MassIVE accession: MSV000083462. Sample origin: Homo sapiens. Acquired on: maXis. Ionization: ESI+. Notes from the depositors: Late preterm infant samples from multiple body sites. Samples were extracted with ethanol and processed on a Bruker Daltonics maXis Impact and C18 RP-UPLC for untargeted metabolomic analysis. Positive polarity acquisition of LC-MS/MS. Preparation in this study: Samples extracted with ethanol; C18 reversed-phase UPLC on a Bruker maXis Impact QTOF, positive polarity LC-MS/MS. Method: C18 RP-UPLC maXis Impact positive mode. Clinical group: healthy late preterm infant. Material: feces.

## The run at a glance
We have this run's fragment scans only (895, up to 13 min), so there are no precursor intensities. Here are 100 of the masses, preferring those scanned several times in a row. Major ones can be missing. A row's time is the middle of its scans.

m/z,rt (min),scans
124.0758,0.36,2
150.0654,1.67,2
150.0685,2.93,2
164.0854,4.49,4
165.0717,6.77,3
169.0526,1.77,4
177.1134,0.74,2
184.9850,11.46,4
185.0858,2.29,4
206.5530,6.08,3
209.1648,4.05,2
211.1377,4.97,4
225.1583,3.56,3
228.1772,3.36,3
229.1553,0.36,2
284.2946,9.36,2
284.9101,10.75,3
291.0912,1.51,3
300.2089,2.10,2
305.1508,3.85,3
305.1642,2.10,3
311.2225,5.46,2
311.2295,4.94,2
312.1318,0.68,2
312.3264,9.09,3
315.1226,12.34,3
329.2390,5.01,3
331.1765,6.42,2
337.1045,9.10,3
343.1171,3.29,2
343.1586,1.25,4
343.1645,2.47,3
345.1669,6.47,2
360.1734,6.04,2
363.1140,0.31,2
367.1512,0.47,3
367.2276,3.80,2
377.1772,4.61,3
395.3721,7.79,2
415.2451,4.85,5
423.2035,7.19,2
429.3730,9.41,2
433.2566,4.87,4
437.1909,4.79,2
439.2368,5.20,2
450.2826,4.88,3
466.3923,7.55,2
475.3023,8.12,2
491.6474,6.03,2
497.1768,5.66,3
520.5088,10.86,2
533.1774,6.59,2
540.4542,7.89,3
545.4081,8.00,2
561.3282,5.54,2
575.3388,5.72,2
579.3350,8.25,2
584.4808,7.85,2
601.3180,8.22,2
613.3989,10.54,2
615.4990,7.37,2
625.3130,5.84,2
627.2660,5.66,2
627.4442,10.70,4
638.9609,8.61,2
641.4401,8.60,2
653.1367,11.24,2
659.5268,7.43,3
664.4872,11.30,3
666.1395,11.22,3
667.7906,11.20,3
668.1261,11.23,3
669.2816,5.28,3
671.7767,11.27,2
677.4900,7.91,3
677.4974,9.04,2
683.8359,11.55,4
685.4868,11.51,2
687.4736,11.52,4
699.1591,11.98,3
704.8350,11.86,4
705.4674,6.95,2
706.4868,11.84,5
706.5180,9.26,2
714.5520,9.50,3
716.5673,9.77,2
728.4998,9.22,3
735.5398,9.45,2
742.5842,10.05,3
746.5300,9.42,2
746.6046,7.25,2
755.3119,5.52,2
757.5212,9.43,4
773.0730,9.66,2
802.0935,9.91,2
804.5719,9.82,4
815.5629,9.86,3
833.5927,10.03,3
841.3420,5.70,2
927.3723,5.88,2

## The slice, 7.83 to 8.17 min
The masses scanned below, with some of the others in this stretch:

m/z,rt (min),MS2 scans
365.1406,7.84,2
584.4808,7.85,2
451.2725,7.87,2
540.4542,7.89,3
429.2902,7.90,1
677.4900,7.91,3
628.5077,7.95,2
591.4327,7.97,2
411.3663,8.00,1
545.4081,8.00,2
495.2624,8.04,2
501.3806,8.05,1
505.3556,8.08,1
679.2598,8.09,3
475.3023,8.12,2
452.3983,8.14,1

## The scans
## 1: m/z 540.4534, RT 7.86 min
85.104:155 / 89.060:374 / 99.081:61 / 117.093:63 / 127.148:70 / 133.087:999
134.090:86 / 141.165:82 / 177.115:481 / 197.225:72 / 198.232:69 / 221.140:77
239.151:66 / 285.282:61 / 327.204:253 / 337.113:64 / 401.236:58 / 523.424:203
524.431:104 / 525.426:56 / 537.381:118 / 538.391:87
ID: Tentative composition C28H62NO8+. A better scan would help confirm this.

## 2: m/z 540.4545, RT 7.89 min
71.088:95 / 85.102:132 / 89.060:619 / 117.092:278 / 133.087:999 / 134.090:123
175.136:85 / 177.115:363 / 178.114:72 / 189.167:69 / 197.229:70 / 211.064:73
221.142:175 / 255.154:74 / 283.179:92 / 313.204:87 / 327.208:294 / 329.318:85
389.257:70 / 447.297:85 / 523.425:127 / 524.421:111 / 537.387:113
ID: Tentative composition C28H62NO8+. A better scan would help confirm this.

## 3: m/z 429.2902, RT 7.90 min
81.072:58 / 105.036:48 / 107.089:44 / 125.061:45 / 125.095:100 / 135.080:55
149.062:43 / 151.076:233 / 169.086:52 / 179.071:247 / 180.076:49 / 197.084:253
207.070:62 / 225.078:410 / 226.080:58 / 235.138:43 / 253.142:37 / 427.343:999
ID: Tentative composition C23H41O7+. A better scan would help confirm this. Much of the strong signal is not assigned to this ion.

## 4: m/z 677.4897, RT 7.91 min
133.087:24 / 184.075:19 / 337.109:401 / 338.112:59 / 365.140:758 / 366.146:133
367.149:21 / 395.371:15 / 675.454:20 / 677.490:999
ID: Tentative composition C34H70NaO11+. Another ion of the same compound would help confirm this.

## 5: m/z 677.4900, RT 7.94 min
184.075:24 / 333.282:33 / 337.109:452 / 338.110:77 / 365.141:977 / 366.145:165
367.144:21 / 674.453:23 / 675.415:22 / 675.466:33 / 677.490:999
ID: Tentative composition C34H70NaO11+. Another ion of the same compound would help confirm this.

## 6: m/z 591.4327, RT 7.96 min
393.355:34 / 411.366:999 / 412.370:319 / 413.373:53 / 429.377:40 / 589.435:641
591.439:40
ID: Ion C35H59O7+, likely [M+H]+ of C35H58O7; structure open. A better scan would help confirm this.
Chance of each structure for C35H58O7 [M+H]+: CCC(CCC(C)C1CCC2C3C(=O)C=C4CC(OC5OC(CO)C(O)C(O)C5O)CCC4(C)C3CCC12C)C(C)C 34%; none of these 66%

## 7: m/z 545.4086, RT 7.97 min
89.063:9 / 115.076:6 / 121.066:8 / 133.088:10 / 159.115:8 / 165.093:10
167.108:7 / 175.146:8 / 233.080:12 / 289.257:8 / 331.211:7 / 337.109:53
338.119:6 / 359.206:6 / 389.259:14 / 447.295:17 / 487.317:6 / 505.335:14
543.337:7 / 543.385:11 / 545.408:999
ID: Tentative composition C28H58NaO8+. Another ion of the same compound would help confirm this.

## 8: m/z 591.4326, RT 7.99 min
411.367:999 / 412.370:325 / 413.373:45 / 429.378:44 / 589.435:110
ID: Tentative composition C35H59O7+. A better scan would help confirm this.
Chance of each structure for C35H58O7 [M+H]+: CCC(CCC(C)C1CCC2C3C(=O)C=C4CC(OC5OC(CO)C(O)C(O)C5O)CCC4(C)C3CCC12C)C(C)C 18%; none of these 82%

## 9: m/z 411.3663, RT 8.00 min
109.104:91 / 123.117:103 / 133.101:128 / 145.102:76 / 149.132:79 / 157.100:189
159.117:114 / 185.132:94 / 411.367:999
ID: Tentative composition C29H47O+. A better scan would help confirm this.
Chance of each structure for C29H46O [M+H]+: CCC(C=CC(C)C1CCC2C3CC(=O)C4CC=CCC4(C)C3CCC12C)C(C)C 6%; CCC(C=CC(C)C1CCC2C3CC(=O)C45CC4CCC5(C)C3CCC12C)C(C)C 6%; 7-dehydroporiferasterol, CCC(C=CC(C)C1CCC2C3=CC=C4CC(O)CCC4(C)C3CCC21C)C(C)C 6%; Stigmasta-4,6-dien-3-one, CCC(CCC(C)C1CCC2C3C=CC4=CC(=O)CCC4(C)C3CCC12C)C(C)C 3%; none of these 79%

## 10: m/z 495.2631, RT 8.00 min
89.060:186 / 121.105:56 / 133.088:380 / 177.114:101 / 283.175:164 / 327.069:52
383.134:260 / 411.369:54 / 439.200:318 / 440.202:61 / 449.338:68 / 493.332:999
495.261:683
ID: Tentative composition C30H40O4P+. A better scan would help confirm this. Much of the strong signal is not assigned to this ion.

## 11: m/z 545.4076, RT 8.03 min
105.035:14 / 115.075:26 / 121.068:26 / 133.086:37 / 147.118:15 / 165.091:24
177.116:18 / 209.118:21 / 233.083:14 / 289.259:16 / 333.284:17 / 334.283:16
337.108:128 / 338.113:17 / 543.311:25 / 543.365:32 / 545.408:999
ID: Tentative composition C28H58NaO8+. Another ion of the same compound would help confirm this.

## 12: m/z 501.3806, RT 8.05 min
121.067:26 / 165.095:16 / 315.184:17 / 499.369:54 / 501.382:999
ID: Tentative composition C26H54NaO7+. Another ion of the same compound would help confirm this.

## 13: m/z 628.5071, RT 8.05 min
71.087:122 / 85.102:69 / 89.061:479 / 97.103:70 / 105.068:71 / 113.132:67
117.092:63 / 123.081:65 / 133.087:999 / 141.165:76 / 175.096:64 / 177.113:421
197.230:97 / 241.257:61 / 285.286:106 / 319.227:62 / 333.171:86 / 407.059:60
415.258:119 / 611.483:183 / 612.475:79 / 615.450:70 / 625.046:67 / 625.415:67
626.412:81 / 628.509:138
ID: Ion C32H70NO10+, likely [M+NH4]+ of C32H66O10; structure open. A better scan would help confirm this.
Chance of each structure for C32H66O10 [M+NH4]+: CCCCCCCCCCCCCCOCCOCCOCCOCCOCCOCCOCCOCCOCCO 30%; CCCCCCCCOCCOCCOCCOCCOCCOCCOCCOCCOCCOCCCCCC 4%; CCCCCCCOCCOCCOCCOCCOCCOCCOCCOCCOCCOCCCCCCC 3%; none of these 63%

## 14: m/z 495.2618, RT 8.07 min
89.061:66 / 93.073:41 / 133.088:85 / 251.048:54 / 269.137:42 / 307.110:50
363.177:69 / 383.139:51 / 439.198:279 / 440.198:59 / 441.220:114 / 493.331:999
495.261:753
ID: Tentative composition C30H40O4P+. A better scan would help confirm this.

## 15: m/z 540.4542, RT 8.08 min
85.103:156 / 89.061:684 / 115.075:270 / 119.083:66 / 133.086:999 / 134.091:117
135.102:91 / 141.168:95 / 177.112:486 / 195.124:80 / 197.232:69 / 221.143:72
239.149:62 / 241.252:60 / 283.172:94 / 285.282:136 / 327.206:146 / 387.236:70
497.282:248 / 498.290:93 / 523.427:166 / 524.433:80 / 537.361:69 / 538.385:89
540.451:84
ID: Ion C28H62NO8+, likely [M+NH4]+ of C28H58O8; structure open. Likely class: Organooxygen compounds. A better scan would help confirm this.
Chance of each structure for C28H58O8 [M+NH4]+: CCCCCCCCCCCCCCOCCOCCOCCOCCOCCOCCOCCO 46%; none of these 54%

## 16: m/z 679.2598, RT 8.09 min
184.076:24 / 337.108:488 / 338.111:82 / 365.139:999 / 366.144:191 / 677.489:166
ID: Tentative formulas, best first: C33H43O15+, score 0.46.

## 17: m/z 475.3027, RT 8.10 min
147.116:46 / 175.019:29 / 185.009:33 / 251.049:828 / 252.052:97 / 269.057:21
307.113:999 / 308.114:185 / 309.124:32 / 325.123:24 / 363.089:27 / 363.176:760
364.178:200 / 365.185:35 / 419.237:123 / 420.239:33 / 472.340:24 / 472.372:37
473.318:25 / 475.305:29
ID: Ion C28H44O4P+, likely [M+H]+ of C28H43O4P; structure open. Likely class: Organic phosphoric acids and derivatives.

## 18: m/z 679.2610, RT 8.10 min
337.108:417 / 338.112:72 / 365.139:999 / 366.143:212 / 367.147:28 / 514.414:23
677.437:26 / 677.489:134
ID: Tentative formulas, best first: C33H43O15+, score 0.45.

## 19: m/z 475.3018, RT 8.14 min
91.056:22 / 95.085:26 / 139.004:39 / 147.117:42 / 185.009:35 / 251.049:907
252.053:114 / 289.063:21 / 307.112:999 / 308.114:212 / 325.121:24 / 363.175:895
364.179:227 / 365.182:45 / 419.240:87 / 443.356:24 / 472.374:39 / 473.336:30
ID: Fragment formulas: 363.175 C20H28O4P+, 307.112 C16H20O4P+. Ion C28H44O4P+, likely [M+H]+ of C28H43O4P; structure open.

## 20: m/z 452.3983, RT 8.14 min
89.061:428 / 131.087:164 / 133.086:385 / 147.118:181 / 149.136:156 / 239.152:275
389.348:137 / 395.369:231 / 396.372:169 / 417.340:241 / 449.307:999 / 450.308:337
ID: Composition C24H54NO6+; not identified further. A better scan would help confirm this.

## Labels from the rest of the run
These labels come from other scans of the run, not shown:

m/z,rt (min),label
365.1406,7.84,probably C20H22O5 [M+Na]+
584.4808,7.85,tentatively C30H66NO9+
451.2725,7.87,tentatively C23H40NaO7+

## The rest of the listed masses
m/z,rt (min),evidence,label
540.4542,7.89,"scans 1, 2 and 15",probably C28H58O8 [M+NH4]+
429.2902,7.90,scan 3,tentatively C23H41O7+ (the spectrum may be mixed)
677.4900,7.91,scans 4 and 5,tentatively C34H70NaO11+
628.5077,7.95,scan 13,probably C32H66O10 [M+NH4]+
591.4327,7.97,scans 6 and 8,probably C35H58O7 [M+H]+
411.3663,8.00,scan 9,tentatively C29H47O+
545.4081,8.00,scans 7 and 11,tentatively C28H58NaO8+
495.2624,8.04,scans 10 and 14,tentatively C30H40O4P+ (the spectrum may be mixed)
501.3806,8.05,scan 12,tentatively C26H54NaO7+
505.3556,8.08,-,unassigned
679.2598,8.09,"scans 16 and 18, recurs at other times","unassigned (perhaps background, or a peak's tail)"
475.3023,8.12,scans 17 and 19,probably C28H43O4P [M+H]+
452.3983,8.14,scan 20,probably C24H54NO6+